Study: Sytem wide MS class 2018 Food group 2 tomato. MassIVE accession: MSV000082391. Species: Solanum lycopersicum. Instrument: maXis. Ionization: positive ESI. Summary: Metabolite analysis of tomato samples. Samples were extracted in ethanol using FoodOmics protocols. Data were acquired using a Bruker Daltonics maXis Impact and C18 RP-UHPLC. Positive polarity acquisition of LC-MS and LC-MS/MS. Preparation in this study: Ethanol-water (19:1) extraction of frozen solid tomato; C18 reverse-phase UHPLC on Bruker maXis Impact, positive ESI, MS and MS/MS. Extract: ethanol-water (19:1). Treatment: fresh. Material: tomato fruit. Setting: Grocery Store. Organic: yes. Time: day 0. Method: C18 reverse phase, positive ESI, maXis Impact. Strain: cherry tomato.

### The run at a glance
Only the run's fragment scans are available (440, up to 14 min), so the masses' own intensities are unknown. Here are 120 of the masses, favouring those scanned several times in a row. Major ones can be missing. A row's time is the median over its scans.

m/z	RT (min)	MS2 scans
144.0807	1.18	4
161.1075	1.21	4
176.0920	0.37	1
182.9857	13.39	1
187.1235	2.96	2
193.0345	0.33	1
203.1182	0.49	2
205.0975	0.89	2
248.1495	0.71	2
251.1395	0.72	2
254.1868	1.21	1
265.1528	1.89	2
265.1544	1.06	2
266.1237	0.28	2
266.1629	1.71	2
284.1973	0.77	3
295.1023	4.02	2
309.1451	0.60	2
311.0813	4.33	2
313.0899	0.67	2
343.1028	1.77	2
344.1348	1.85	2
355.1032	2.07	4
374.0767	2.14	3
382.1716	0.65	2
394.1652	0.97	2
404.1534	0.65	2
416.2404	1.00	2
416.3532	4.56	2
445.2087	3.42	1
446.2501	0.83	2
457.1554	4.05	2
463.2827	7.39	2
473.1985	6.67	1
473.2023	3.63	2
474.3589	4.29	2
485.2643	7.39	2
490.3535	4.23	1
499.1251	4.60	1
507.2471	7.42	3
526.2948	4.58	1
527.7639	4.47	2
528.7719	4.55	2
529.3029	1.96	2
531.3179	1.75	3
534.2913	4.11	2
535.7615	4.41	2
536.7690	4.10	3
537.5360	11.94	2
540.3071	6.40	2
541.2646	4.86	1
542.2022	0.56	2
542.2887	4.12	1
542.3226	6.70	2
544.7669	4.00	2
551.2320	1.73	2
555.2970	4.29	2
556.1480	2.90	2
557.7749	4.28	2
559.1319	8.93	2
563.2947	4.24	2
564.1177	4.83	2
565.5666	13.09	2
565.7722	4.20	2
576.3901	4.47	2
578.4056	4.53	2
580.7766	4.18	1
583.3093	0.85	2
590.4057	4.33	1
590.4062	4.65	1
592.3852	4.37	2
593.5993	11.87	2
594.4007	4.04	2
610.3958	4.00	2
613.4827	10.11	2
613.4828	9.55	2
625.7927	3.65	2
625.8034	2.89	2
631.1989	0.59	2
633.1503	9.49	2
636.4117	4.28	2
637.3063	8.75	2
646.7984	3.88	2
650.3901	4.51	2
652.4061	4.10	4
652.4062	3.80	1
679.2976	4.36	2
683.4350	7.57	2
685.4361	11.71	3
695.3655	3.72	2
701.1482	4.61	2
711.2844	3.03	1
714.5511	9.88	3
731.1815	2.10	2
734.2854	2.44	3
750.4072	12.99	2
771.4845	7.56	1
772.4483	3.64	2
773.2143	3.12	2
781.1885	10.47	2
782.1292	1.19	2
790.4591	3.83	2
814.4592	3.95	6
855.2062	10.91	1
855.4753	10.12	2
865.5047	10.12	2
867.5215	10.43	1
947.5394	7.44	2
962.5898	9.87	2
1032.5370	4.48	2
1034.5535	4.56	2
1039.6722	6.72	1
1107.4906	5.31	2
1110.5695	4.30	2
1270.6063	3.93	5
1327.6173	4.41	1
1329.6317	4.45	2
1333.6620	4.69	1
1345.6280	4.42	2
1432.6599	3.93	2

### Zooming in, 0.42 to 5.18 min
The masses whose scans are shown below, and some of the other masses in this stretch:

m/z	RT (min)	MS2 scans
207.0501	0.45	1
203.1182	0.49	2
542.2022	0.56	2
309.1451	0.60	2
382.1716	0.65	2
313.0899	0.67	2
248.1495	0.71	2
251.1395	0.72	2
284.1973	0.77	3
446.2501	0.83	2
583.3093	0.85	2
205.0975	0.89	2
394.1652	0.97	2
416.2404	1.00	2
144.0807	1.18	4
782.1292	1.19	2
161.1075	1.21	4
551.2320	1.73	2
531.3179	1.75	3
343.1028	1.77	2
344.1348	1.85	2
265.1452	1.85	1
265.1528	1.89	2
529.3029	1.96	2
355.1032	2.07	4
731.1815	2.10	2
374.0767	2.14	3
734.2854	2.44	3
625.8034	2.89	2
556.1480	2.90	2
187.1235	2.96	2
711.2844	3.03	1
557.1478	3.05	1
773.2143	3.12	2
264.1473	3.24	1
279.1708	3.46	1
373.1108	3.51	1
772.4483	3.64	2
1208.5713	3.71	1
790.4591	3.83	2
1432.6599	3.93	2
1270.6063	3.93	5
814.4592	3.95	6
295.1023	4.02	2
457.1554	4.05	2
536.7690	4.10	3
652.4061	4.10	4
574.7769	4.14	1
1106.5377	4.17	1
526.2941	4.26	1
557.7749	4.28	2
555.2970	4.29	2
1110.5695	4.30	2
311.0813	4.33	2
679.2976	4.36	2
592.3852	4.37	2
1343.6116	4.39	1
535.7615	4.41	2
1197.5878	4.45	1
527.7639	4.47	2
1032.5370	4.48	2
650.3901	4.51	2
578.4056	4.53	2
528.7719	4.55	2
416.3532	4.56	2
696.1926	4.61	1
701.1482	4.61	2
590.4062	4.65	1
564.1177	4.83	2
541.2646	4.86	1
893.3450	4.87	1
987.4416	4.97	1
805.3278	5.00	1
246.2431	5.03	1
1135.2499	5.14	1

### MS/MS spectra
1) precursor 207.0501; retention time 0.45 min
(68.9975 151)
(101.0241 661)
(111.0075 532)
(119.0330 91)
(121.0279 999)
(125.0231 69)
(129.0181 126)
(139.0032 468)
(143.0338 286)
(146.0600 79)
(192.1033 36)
Likely formula C7H10O7 ([M+H]+, ion C7H11O7+). (p = 0.99). Likely class: Carboxylic acids and derivatives.
Assigned peaks:
- 143.0338 C6H7O4+ loss of CH2O2 + H2O
- 129.0181 C5H5O4+ loss of C2H6O3
- 125.0231 C6H5O3+
- 119.0330 C4H7O4+ loss of C3H4O3
- 111.0075 C5H3O3+
- 101.0241 C4H5O3+ loss of C3H6O4
- 68.9975 C3HO2+ loss of C4H10O5
Candidates for C7H10O7 [M+H]+, with the chance of each:
- 2-hydroxy-2-(2-methoxy-2-oxoethyl)butanedioic acid, COC(=O)CC(O)(CC(=O)O)C(=O)O, p=14%
- other, p=86%

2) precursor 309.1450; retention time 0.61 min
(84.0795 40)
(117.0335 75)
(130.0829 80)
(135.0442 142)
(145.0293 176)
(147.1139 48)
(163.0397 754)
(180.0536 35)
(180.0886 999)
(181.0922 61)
Tentatively Caffeoyl lysine, NC(CCCCNC(=O)C=Cc1ccc(O)c(O)c1)C(=O)O (C15H20N2O5, [M+H]+). (p = 0.56).
Assigned peaks:
- 180.0886 C9H12N2O2+•
- 163.0397 C9H7O3+ loss of C6H14N2O2
- 145.0293 C9H5O2+ loss of C6H16N2O3
- 135.0442 C8H7O2+ loss of C7H14N2O3
- 117.0335 C8H5O+ loss of C7H16N2O4
Candidates for C15H20N2O5 [M+H]+, with the chance of each:
- Caffeoyl lysine, NC(CCCCNC(=O)C=Cc1ccc(O)c(O)c1)C(=O)O, p=56%
- NCCCCC(NC(=O)C=Cc1ccc(O)c(O)c1)C(=O)O (in silico), p=8%
- other, p=36%

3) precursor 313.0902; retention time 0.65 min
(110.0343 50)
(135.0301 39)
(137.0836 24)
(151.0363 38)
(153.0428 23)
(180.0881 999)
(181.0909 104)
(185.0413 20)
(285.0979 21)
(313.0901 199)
Ion formula C12H18NaO8+; adduct and structure open. This ion alone may not settle the call. Some main peaks are unassigned, so the spectrum may be mixed.

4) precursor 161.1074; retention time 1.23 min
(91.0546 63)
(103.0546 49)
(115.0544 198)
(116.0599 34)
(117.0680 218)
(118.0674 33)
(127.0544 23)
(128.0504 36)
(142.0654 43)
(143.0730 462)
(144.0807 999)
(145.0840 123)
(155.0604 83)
[M+H]+ of C10H12N2, probably Tryptamine, NCCc1c[nH]c2ccccc12. (p = 0.83).
Assigned peaks:
- 144.0807 C10H10N+ loss of NH3
- 143.0730 C10H9N+•
- 115.0544 C9H7+ loss of CH6N2
- 103.0546 C8H7+ loss of C2H6N2
- 91.0546 C7H7+ loss of C3H6N2
Candidates for C10H12N2 [M+H]+, with the chance of each:
- Tryptamine, NCCc1c[nH]c2ccccc12, p=83%
- other, p=17%

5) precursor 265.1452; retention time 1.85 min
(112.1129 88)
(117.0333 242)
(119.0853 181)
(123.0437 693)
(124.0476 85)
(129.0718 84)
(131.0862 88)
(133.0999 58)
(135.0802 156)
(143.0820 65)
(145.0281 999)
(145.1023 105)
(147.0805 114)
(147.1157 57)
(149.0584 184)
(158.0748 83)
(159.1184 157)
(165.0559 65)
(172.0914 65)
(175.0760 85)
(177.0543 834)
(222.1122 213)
Likely formula C15H20O4 ([M+H]+, ion C15H21O4+). (p = 0.73).
Assigned peaks:
- 177.0543 C10H9O3+ loss of C5H12O
- 175.0760 C11H11O2+ loss of C4H10O2
- 147.0805 C10H11O+ loss of C5H10O3
- 145.0281 C9H5O2+
- 135.0802 C9H11O+ loss of C6H10O3
- 131.0862 C10H11+ loss of C5H10O4
- 123.0437 C7H7O2+ loss of C8H14O2
- 119.0853 C9H11+ loss of C6H10O4
- 117.0333 C8H5O+ loss of C7H16O3

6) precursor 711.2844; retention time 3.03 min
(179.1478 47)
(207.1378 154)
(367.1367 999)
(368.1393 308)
Tentative composition C32H48NaO16+. (p = 0.90).
Assigned peaks:
- 367.1367 C16H24NaO8+
- 207.1378 C13H19O2+

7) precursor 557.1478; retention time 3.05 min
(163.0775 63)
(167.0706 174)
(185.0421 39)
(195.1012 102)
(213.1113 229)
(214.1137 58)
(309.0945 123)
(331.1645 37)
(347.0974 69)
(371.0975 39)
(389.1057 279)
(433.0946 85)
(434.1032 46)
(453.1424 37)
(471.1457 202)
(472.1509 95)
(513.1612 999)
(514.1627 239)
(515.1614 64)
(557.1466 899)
Likely formula C22H30O15 ([M+Na]+, ion C22H30NaO15+).

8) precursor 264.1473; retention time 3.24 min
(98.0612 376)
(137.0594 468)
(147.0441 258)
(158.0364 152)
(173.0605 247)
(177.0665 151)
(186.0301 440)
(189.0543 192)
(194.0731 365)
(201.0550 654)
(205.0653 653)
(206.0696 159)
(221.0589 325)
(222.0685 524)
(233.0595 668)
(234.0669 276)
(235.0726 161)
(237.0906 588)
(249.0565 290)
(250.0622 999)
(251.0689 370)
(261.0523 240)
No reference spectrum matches. Formula: undetermined.

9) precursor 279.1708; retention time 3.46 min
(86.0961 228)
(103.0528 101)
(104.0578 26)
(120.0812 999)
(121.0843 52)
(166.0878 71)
[M+H]+ of C15H22N2O3; a weak lead is H-Phe-Leu-OH, CC(C)CC(NC(=O)C(N)Cc1ccccc1)C(=O)O or something close to it. (p = 0.55).
Assigned peaks:
- 120.0812 C8H10N+ loss of C7H13NO3
- 86.0961 C5H12N+ loss of C10H11NO3

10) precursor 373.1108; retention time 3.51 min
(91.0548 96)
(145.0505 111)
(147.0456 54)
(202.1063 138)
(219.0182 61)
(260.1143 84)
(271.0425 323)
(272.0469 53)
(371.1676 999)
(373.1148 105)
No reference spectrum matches. Formula: undetermined. By mass alone: 145.0505 C7H5N4+, 91.0548 C7H7+.

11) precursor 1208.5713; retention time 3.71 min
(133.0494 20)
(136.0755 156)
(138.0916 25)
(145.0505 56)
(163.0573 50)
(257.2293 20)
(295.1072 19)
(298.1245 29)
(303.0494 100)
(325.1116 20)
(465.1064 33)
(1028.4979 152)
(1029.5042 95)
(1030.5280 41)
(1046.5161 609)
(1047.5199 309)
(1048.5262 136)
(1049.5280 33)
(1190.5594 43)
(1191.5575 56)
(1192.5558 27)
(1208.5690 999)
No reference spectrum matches. Formula: undetermined. Mass differences fit C6H10O5 to 1046.5161. By mass alone: 145.0505 C7H5N4+, 136.0755 C8H10NO+. Possible markers: 136.0755 (tyrosine immonium).

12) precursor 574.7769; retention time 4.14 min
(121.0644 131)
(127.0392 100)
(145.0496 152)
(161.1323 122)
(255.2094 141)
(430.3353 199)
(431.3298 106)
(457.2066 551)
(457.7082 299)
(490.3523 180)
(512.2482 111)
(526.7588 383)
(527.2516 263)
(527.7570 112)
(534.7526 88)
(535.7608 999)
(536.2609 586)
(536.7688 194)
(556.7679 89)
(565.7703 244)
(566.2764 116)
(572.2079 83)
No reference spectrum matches. Formula: undetermined. By mass alone: 161.1323 C12H17+, 145.0496 C6H9O4+, 127.0392 C6H7O3+, 121.0644 C8H9O+.

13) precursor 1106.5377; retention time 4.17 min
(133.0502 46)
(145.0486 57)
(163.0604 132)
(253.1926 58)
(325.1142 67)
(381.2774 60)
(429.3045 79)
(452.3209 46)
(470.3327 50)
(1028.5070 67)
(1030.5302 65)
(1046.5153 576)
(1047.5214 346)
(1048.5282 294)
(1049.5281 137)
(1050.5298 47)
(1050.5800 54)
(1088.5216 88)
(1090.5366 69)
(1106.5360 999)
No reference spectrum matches. Formula: undetermined. Mass differences fit C2H4O2 to 1046.5153. By mass alone: 163.0604 C6H11O5+. Possible markers: 163.0604 (hexose oxonium).

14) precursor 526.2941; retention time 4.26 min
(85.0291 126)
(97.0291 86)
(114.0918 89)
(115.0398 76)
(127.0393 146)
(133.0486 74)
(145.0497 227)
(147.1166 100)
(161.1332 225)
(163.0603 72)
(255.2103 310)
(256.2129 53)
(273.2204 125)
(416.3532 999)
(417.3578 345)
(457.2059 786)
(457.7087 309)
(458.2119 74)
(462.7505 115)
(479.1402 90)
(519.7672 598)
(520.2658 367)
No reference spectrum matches. Formula: undetermined. By mass alone: 163.0603 C6H11O5+, 147.1166 C11H15+, 145.0497 C6H9O4+, 127.0393 C6H7O3+, 114.0918 C6H12NO+.

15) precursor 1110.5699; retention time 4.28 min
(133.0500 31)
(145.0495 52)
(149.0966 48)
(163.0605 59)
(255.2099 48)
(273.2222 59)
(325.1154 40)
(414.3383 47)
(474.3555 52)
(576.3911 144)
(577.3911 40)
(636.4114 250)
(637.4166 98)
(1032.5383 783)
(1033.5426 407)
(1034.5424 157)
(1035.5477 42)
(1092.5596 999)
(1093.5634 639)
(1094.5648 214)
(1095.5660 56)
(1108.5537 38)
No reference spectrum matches. Formula: undetermined. Mass differences fit H2O to 1092.5596. By mass alone: 163.0605 C6H11O5+, 145.0495 C6H9O4+.

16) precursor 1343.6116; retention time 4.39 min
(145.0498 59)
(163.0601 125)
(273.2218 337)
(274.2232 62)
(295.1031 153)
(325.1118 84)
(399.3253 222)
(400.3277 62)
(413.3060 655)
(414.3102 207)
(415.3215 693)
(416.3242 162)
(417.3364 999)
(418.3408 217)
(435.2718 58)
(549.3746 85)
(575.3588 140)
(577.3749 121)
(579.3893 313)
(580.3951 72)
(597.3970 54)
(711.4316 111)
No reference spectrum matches. Formula: undetermined. By mass alone: 163.0601 C6H11O5+, 145.0498 C6H9O4+.

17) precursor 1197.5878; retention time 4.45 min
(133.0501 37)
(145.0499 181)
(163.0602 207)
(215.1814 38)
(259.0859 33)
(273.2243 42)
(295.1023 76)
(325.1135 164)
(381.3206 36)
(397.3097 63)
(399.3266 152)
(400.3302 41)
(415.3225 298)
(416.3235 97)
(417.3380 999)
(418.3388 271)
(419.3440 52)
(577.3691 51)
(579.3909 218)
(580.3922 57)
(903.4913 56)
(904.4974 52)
Ion formula C56H93O27+; adduct and structure open.

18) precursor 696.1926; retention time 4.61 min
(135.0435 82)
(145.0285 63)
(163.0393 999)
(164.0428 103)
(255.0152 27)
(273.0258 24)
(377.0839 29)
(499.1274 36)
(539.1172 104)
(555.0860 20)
[M+NH4]+ of C34H30O15; probably 3,4,5-tricaffeoylquinic acid, O=C(C=Cc1ccc(O)c(O)c1)OC1CC(O)(C(=O)O)CC(OC(=O)C=Cc2ccc(O)c(O)c2)C1OC(=O)C=Cc1ccc(O)c(O)c1 or a near isomer. (p = 0.89).
Assigned peaks:
- 539.1172 C27H23O12+ loss of C7H11NO3
- 163.0393 C9H7O3+
- 145.0285 C9H5O2+
- 135.0435 C8H7O2+
Candidates for C34H30O15 [M+NH4]+, with the chance of each:
- 3,4,5-tricaffeoylquinic acid, O=C(C=Cc1ccc(O)c(O)c1)OC1CC(O)(C(=O)O)CC(OC(=O)C=Cc2ccc(O)c(O)c2)C1OC(=O)C=Cc1ccc(O)c(O)c1, p=24%
- 1,3,5-Tricaffeoylquinic acid, O=C(C=Cc1ccc(O)c(O)c1)OC1CC(OC(=O)C=Cc2ccc(O)c(O)c2)(C(=O)O)CC(OC(=O)C=Cc2ccc(O)c(O)c2)C1O, p=14%
- O=C(C=Cc1ccc(O)c(O)c1)OC1CCC(O)(C(=O)O)C(OC(=O)C=Cc2ccc(O)c(O)c2)C1OC(=O)C=Cc1ccc(O)c(O)c1, p=12%
- O=C(C=Cc1ccc(O)c(O)c1)OC1CC(O)(C(=O)O)CC(OC(=O)C=Cc2ccc(O)c(O)c2)C1C(=O)OC=Cc1ccc(O)c(O)c1, p=10%
- O=C(C=Cc1ccc(O)c(O)c1)OC1CC(OC(=O)C=Cc2ccc(O)c(O)c2)(C(=O)O)CC(O)C1OC(=O)C=Cc1ccc(O)c(O)c1, p=4%
- other, p=36%

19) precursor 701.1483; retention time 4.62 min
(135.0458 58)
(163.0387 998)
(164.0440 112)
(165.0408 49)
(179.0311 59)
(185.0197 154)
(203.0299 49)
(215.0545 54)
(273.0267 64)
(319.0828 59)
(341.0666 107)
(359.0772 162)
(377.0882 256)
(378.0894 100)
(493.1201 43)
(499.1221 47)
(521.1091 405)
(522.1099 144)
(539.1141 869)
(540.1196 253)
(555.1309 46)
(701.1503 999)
Elutes with scan 18, and the two masses fit one molecule, C34H30O15, as [M+NH4]+ there and [M+Na]+ here. Tentatively 3,4,5-tricaffeoylquinic acid, O=C(C=Cc1ccc(O)c(O)c1)OC1CC(O)(C(=O)O)CC(OC(=O)C=Cc2ccc(O)c(O)c2)C1OC(=O)C=Cc1ccc(O)c(O)c1 (C34H30O15, [M+Na]+).

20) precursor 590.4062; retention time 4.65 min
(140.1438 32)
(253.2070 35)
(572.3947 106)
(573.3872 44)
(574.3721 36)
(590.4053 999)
Tentative composition C34H56NO7+. (p = 0.64).
Assigned peaks:
- 590.4053 C34H56NO7+ (precursor)
- 572.3947 C34H54NO6+ loss of H2O
- 140.1438 C9H18N+
Candidates for C34H55NO7 [M+H]+, with the chance of each:
- CCC=C(C)C(O)CCC(C)C=CC1CCC(C)C(=O)CC(=O)NC(C)CCC(=O)C(C)C(O)C(C)C=C(C)C(=O)O1, p=12%
- other, p=88%

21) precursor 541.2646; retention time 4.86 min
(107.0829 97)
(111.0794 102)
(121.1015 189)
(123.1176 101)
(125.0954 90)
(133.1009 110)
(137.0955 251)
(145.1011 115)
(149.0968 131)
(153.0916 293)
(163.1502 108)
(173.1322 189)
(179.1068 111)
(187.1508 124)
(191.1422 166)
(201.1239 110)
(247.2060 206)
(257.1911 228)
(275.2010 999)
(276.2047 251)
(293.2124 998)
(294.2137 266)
Likely formula C27H40O11 ([M+H]+, ion C27H41O11+). (p = 0.78).
Assigned peaks:
- 275.2010 C18H27O2+
- 257.1911 C18H25O+
- 247.2060 C17H27O+
- 191.1422 C13H19O+
- 179.1068 C11H15O2+
- 173.1322 C13H17+
- 153.0916 C9H13O2+
- 149.0968 C10H13O+
- 145.1011 C11H13+
- 137.0955 C9H13O+
- 133.1009 C10H13+
- 125.0954 C8H13O+
- 123.1176 C9H15+
- 121.1015 C9H13+

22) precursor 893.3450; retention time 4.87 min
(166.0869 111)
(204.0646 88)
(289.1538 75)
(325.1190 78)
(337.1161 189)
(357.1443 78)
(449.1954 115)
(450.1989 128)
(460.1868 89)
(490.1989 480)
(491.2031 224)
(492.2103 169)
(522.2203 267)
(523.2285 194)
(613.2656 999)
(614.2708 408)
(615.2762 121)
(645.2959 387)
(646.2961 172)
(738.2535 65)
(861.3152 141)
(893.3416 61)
Likely formula C44H52N4O16 ([M+H]+, ion C44H53N4O16+). (p = 0.89).
Assigned peaks:
- 893.3416 C44H53N4O16+ (precursor)
- 738.2535 C41H40NO12+
- 646.2961 C32H44N3O11+
- 523.2285 C25H35N2O10+
- 522.2203 C25H34N2O10+•
- 492.2103 C24H32N2O9+•
- 460.1868 C26H26N3O5+
- 449.1954 C27H29O6+
- 357.1443 C19H21N2O5+
- 337.1161 C16H19NO7+•
- 325.1190 C18H17N2O4+
- 166.0869 C9H12NO2+
Candidates for C44H52N4O16 [M+H]+, with the chance of each:
- C=CC1=C(C)C(Cc2[nH]c(C3c4[nH]c(Cc5[nH]c(C=O)c(C)c5CCOC5OC(COC(=O)CC(=O)O)C(O)C(O)C5O)c(C)c4C(=O)C3C(=O)OC)c(CCC(=O)O)c2C)NC1=O (in silico), p=15%
- other, p=85%

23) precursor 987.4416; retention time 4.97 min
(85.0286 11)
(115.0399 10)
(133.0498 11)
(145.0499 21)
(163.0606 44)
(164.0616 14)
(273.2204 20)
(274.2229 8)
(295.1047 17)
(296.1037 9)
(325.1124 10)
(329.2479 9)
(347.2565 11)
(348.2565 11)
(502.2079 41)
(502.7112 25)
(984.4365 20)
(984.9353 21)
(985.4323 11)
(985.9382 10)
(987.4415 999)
Ion formula C45H72NaO22+; adduct and structure open. This ion alone may not settle the call.

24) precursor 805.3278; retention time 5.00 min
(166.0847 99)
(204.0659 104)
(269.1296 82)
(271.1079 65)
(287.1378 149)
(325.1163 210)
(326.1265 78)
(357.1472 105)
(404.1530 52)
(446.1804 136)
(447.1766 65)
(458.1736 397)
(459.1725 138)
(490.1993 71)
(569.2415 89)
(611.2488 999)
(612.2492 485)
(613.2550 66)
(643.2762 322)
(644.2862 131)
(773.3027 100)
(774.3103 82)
[M+H]+ of C41H48N4O13; a weak lead is Ep-PxB-5, C=CC1=C(C)C(=Cc2[nH]c(C3c4[nH]c(Cc5[nH]c(C=O)c(C)c5CCOC5OC(CO)C(O)C(O)C5O)c(C)c4C(=O)C3C(=O)OC)c(CCC(=O)O)c2C)NC1=O or something close to it. (p = 0.57).
Assigned peaks:
- 773.3027 C40H45N4O12+ loss of CH4O
- 644.2862 C37H42NO9+ loss of C4H7N3O4
- 643.2762 C35H39N4O8+ loss of C6H10O5
- 459.1725 C18H27N4O10+
- 447.1766 C22H27N2O8+
- 446.1804 C23H28NO8+
- 357.1472 C22H19N3O2+•
- 325.1163 C15H19NO7+•
- 271.1079 C15H15N2O3+
- 204.0659 C11H10NO3+

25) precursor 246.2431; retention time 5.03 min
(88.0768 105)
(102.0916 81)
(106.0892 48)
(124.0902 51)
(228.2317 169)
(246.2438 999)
Ion formula C14H32NO2+; adduct and structure open. This scan alone may not settle the call. (p = 0.98).
Assigned peaks:
- 246.2438 C14H32NO2+ (precursor)
- 228.2317 C14H30NO+ loss of H2O

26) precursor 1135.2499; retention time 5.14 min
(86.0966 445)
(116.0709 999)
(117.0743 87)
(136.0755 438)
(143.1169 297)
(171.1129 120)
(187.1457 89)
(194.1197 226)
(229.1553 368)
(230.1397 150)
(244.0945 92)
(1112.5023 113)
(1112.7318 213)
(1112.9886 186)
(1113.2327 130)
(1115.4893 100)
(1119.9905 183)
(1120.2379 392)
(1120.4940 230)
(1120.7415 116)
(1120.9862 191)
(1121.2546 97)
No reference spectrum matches. Formula: undetermined. By mass alone: 171.1129 C8H15N2O2+, 136.0755 C8H10NO+, 116.0709 C5H10NO2+, 86.0966 C5H12N+. Possible markers: 136.0755 (tyrosine immonium), 86.0966 (leucine or isoleucine immonium).

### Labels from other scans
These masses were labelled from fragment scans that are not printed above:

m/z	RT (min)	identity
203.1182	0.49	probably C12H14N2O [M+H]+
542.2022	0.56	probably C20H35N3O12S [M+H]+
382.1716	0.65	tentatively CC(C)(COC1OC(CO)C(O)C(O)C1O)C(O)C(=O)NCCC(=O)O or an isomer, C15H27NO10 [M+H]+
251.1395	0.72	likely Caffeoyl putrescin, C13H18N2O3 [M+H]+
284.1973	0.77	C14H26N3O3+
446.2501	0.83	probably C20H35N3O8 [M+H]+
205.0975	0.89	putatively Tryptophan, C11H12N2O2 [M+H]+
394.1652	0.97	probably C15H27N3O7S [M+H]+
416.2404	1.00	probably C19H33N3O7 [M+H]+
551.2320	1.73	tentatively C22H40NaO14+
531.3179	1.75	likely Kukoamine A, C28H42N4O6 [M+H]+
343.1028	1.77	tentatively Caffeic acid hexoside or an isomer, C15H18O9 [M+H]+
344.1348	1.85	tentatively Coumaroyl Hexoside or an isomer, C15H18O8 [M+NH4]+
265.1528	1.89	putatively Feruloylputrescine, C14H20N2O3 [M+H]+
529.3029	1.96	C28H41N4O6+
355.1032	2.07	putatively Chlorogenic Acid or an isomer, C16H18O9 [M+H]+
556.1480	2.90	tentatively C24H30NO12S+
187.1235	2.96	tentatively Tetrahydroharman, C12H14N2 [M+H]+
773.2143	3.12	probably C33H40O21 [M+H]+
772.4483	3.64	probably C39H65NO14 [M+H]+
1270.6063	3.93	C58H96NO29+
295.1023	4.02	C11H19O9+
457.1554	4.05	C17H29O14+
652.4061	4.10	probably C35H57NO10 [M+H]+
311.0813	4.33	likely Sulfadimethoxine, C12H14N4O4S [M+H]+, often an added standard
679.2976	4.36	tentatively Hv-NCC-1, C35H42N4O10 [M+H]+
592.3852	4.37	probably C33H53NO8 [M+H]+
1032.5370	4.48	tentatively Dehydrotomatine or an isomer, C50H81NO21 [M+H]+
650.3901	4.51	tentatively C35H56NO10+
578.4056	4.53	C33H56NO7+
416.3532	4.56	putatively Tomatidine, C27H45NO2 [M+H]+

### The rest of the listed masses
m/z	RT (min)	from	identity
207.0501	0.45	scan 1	probably C7H10O7 [M+H]+
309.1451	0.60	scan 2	tentatively Caffeoyl lysine, C15H20N2O5 [M+H]+
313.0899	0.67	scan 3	probably C12H18NaO8+ (the spectrum may be mixed)
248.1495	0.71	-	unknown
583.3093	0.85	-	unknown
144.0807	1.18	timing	probably [M+H-NH3]+ of the molecule that gives 161.1075 (likely Tryptamine)
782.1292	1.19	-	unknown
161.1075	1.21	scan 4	likely Tryptamine, C10H12N2 [M+H]+
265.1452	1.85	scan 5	probably C15H20O4 [M+H]+
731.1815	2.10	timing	probably [2M+Na]+ of the molecule that gives 355.1032 (putatively Chlorogenic Acid or an isomer)
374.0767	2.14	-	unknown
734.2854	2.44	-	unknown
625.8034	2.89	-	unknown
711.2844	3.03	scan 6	tentatively C32H48NaO16+
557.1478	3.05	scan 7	probably C22H30O15 [M+Na]+
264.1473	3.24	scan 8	unknown
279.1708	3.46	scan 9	tentatively H-Phe-Leu-OH or an isomer, C15H22N2O3 [M+H]+
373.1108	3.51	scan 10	unknown
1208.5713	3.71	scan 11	unknown
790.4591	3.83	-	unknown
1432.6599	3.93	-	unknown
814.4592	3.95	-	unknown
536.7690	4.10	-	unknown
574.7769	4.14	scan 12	unknown
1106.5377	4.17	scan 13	unknown
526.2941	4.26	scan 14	unknown
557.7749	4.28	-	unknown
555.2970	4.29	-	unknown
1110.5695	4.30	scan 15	unknown
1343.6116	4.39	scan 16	unknown
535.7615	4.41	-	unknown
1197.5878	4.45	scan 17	probably C56H93O27+
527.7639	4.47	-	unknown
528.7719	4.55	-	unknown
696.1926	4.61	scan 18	likely 3,4,5-tricaffeoylquinic acid or an isomer, C34H30O15 [M+NH4]+
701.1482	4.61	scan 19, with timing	probably [M+Na]+ of the molecule that gives 696.1926 (likely 3,4,5-tricaffeoylquinic acid or an isomer)
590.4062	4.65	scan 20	tentatively C34H56NO7+
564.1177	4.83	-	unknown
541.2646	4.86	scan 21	probably C27H40O11 [M+H]+
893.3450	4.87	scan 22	probably C44H52N4O16 [M+H]+
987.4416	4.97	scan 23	probably C45H72NaO22+
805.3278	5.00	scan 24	tentatively Ep-PxB-5 or an isomer, C41H48N4O13 [M+H]+
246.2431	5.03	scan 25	probably C14H32NO2+
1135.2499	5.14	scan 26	unknown

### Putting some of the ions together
- At 1.21 min, 2 masses probably come from one molecule, likely Tryptamine (C10H12N2): 161.1075 [M+H]+ and 144.0807 [M+H-NH3]+.
- At 2.07 min, 2 masses probably come from one molecule, putatively Chlorogenic Acid or an isomer (C16H18O9): 355.1032 [M+H]+ and 731.1815 [2M+Na]+.
- At 4.61 min, 2 masses probably come from one molecule, likely 3,4,5-tricaffeoylquinic acid or an isomer (C34H30O15): 696.1926 [M+NH4]+ and 701.1482 [M+Na]+.